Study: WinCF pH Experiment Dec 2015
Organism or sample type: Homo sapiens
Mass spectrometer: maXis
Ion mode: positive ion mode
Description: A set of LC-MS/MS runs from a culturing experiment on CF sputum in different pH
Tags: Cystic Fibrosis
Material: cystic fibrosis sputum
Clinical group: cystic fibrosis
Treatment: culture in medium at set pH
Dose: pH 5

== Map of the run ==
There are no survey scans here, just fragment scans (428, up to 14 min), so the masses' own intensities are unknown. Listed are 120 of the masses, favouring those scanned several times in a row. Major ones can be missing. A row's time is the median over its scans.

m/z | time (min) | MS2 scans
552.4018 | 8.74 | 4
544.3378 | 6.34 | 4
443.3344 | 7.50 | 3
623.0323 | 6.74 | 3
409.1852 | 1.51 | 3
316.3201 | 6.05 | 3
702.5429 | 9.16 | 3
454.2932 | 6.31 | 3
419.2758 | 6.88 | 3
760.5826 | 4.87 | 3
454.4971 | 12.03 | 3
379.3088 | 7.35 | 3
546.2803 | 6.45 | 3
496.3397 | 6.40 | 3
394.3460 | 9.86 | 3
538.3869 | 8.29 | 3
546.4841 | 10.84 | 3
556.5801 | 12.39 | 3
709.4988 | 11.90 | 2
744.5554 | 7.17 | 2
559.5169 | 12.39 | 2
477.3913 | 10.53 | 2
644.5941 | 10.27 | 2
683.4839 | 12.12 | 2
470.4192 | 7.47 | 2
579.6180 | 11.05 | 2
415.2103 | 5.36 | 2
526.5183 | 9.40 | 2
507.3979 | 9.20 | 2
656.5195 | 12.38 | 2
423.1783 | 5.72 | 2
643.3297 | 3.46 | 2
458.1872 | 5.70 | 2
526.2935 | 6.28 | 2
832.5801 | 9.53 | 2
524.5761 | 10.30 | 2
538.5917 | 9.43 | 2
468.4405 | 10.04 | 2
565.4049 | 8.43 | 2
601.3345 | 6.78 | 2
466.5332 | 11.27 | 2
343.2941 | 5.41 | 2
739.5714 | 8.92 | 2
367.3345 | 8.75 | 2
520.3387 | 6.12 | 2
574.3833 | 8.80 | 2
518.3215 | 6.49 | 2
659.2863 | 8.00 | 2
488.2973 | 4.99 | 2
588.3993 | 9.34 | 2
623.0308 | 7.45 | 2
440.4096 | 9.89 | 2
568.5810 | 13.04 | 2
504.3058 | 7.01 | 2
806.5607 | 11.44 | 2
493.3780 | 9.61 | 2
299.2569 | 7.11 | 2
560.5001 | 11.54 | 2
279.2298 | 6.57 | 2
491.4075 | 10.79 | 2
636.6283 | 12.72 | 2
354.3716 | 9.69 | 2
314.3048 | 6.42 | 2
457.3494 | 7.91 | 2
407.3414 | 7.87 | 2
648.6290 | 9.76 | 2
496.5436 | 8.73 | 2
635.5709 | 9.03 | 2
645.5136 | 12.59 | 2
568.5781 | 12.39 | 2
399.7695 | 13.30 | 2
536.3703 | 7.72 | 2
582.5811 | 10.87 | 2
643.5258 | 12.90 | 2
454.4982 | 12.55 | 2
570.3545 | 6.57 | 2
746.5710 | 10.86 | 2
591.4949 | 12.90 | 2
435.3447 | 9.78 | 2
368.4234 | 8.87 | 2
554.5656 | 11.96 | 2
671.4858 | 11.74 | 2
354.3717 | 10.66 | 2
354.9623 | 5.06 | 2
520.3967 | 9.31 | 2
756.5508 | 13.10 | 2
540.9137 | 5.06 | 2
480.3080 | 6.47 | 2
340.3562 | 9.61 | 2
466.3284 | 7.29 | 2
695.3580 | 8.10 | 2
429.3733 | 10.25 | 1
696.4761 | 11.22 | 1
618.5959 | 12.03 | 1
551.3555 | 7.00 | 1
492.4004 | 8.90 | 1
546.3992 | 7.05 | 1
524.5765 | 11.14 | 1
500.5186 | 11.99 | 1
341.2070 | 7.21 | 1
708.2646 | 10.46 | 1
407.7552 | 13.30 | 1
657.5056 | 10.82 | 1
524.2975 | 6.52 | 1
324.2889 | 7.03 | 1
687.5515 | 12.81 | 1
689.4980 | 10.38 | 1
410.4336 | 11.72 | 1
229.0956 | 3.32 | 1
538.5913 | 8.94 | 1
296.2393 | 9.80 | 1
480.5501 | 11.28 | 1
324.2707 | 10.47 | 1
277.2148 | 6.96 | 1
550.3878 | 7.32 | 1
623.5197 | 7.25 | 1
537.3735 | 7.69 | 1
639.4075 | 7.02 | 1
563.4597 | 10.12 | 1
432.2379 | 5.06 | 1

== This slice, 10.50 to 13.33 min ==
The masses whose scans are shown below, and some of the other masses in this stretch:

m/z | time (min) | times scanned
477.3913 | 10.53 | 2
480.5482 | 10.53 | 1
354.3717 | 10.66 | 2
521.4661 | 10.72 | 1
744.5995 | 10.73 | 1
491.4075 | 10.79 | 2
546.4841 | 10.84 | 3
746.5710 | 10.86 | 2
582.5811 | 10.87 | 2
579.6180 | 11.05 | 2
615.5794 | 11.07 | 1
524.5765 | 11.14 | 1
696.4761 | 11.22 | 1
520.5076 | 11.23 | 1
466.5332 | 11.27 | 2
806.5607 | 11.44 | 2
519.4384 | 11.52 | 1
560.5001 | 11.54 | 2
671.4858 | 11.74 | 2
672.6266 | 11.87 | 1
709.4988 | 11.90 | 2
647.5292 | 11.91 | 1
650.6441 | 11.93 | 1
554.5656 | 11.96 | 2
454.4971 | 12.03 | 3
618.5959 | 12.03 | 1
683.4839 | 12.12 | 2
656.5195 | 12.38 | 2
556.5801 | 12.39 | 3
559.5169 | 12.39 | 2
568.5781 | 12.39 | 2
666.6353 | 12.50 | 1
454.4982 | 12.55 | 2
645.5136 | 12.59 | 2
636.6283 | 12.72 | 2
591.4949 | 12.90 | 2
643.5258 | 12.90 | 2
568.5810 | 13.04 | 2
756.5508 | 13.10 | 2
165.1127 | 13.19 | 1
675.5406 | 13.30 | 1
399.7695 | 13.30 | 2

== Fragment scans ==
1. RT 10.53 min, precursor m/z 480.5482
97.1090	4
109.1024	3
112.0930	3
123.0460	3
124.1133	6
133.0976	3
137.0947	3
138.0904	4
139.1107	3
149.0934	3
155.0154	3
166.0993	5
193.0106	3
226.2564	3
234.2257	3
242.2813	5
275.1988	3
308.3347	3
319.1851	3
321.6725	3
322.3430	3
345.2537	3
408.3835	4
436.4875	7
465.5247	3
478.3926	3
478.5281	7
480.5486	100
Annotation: Best ion formula, uncertain: C33H70N+.

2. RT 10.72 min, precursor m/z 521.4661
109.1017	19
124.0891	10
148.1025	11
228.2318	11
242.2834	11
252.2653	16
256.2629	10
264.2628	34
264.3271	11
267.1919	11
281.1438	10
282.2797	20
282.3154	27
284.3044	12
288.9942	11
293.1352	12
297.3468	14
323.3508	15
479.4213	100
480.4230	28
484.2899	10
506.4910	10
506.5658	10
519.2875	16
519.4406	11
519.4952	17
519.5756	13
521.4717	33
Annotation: Mass differences fit C3H6 to 479.4213. By mass alone: 109.1017 C8H13+. No confident formula. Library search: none.

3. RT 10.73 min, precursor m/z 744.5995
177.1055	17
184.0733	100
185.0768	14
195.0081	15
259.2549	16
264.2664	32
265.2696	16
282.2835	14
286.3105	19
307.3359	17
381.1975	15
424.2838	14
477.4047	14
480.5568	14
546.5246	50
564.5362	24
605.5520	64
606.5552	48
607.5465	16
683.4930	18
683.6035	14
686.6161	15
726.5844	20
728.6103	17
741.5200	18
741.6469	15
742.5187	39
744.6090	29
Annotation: A weak lead: SM 36:3;O2, C41H79N2O6P, [M+NH4]+.
Peak assignments:
- 184.0733 = C5H15NO4P+
- 264.2664 = C18H34N+
- 286.3105 = C18H40NO+
- 307.3359 = C22H43+
- 546.5246 = C36H68NO2+
- 726.5844 = C41H81N3O5P+ loss of H2O

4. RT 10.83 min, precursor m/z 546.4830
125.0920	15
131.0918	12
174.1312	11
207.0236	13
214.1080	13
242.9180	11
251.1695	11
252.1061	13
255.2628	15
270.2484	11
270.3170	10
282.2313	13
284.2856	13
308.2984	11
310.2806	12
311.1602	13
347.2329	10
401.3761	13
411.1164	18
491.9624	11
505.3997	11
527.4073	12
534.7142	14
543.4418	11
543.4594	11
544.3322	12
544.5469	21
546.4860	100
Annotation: Composition C33H65NNaO3+; not identified further. Another ion of the same compound would help confirm this. Much of the strong signal is not assigned to this ion.

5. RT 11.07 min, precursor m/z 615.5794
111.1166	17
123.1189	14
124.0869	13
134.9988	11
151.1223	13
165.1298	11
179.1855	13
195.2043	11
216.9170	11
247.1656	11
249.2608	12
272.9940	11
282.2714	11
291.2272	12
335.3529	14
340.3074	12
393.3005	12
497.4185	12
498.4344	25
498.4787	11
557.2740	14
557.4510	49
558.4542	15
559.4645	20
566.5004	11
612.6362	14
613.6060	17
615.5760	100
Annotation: By mass alone: 151.1223 C9H15N2+, 111.1166 C8H15+. No confident formula. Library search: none.

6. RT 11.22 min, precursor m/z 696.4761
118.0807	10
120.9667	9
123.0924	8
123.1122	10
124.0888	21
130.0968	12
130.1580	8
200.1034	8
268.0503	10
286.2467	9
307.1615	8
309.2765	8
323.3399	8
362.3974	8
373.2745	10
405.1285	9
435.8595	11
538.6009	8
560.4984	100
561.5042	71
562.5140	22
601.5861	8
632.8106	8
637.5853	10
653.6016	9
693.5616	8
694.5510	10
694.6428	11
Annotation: By mass alone: 130.1580 C8H20N+, 123.0924 C7H11N2+. No confident formula. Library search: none.

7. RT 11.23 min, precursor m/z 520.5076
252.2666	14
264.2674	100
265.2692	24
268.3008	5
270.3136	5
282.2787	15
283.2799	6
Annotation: The fragments point to ceramide: Cer 18:1;O2/16:0, C34H67NO3, [M+H-H2O]+.
Peak assignments:
- 252.2666 = C17H34N+
- 264.2674 = C18H34N+
- 268.3008 = C18H38N+
- 270.3136 = C18H40N+
- 282.2787 = C18H36NO+

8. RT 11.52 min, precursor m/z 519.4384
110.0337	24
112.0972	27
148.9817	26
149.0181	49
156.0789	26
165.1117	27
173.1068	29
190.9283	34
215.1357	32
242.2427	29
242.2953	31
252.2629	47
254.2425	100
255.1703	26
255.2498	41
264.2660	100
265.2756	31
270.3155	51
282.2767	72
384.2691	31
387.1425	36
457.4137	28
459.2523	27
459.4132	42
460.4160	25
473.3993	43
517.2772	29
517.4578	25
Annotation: Mass differences fit C2H6O to 473.3993. By mass alone: 110.0337 C4H4N3O+. No confident formula. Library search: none.

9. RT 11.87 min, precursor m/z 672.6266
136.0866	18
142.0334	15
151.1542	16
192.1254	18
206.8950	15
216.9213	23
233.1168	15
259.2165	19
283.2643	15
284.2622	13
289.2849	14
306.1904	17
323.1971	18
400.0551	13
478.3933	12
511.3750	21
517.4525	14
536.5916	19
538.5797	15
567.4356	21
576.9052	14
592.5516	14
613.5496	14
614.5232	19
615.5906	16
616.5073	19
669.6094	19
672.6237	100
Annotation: Best ion formula, uncertain: C42H83NNaO3+. Another ion of the same compound would help confirm this. Much of the strong signal is not assigned to this ion.

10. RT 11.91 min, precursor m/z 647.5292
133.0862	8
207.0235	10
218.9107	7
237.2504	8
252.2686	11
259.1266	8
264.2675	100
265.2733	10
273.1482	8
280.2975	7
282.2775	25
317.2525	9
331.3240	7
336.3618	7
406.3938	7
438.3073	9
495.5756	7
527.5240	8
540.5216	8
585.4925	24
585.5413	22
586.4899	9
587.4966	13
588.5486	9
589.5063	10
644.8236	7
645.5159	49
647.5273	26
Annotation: By mass alone: 133.0862 C6H13O3+. No confident formula. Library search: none.

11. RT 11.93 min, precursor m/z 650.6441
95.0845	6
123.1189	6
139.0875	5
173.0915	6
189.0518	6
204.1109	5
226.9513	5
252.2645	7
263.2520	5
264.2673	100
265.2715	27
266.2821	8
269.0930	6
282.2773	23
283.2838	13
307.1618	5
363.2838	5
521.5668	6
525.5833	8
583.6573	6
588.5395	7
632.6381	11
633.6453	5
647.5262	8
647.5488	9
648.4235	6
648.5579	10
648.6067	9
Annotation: Level 3: Cer 18:1;O2/24:0 | C42H83NO3 | [M+H]+.
Peak assignments:
- 95.0845 = C7H11+
- 264.2673 = C18H34N+
- 266.2821 = C18H36N+
- 282.2773 = C18H36NO+
- 521.5668 = C36H73O+

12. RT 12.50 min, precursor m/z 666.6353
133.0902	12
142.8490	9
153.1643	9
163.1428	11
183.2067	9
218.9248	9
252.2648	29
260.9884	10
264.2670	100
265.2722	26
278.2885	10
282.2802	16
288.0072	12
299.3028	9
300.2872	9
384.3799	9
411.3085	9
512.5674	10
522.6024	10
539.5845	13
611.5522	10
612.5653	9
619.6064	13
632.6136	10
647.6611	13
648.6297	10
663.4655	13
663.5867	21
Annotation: Likely formula C42H83NO4 ([M+H]+, ion C42H84NO4+).

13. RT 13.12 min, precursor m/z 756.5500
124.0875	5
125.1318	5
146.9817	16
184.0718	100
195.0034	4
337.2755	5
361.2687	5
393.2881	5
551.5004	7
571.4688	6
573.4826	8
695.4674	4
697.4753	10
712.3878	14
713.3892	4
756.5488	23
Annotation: Likely formula C42H78NO8P ([M+H]+, ion C42H79NO8P+). Class: Glycerophospholipids.
Peak assignments:
- 125.1318 = C9H17+
- 184.0718 = C5H15NO4P+
- 195.0034 = C5H8O6P+
- 551.5004 = C35H67O4+
- 571.4688 = C37H63O4+
- 573.4826 = C37H65O4+
- 697.4753 = C39H70O8P+ loss of C3H9N
- 756.5488 = C42H79NO8P+ precursor

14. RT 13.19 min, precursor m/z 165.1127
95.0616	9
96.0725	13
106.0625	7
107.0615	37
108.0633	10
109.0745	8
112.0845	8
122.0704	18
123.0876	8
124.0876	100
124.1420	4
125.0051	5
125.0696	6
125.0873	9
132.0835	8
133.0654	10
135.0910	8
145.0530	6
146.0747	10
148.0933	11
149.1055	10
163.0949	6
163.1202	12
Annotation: Composition C8H13N4+; not identified further.
Peak assignments:
- 109.0745 = C6H9N2+ loss of C2H4N2
- 122.0704 = C6H8N3+ loss of C2H5N
- 124.0876 = C6H10N3+ loss of C2H3N

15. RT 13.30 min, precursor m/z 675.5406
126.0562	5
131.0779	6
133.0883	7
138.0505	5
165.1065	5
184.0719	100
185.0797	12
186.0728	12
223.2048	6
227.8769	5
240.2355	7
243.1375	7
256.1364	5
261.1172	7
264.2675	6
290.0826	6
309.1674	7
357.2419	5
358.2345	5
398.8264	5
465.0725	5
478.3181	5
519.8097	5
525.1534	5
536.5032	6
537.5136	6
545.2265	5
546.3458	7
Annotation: sphingomyelin; SM 32:1;O2; C37H75N2O6P; [M+H]+. Sum composition; the individual chains are not resolved.
Peak assignments:
- 184.0719 = C5H15NO4P+
- 223.2048 = C15H27O+
- 243.1375 = C16H19O2+
- 264.2675 = C18H34N+
- 536.5032 = C34H66NO3+

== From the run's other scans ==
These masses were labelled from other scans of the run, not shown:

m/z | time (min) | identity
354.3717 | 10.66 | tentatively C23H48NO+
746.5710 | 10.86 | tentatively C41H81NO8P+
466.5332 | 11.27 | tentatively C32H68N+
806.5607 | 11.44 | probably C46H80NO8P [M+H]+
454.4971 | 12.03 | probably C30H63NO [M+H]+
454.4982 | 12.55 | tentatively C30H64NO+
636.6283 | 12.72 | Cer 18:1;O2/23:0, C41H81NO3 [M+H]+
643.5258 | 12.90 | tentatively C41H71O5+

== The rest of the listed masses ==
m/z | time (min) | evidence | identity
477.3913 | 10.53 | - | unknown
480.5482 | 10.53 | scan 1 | tentatively C33H70N+
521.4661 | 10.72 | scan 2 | unknown
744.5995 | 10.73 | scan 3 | tentatively SM 36:3;O2, C41H79N2O6P [M+NH4]+
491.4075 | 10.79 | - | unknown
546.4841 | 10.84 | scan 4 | probably C33H65NNaO3+ (the spectrum may be mixed)
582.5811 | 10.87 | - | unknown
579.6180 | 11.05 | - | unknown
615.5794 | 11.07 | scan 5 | unknown
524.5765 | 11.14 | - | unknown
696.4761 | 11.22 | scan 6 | unknown
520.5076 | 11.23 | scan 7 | Cer 18:1;O2/16:0, C34H67NO3 [M+H-H2O]+
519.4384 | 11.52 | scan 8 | unknown
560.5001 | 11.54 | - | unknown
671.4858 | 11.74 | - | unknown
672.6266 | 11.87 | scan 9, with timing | probably [M+Na]+ of the molecule that gives 650.6441 (Cer 18:1;O2/24:0)
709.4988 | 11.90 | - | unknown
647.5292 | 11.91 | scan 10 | unknown
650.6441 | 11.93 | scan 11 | Cer 18:1;O2/24:0, C42H83NO3 [M+H]+
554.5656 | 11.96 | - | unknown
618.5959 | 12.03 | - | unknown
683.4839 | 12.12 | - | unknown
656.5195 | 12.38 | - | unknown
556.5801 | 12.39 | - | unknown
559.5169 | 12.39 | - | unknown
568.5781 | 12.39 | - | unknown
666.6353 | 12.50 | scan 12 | probably C42H83NO4 [M+H]+
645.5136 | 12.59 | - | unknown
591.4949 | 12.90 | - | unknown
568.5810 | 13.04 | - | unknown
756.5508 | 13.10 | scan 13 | probably C42H78NO8P [M+H]+
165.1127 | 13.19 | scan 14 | C8H13N4+
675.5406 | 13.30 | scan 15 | SM 32:1;O2, C37H75N2O6P [M+H]+
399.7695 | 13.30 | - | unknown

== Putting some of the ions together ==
- At 11.93 min, 2 masses probably come from one molecule, Cer 18:1;O2/24:0 (C42H83NO3): 650.6441 [M+H]+ and 672.6266 [M+Na]+.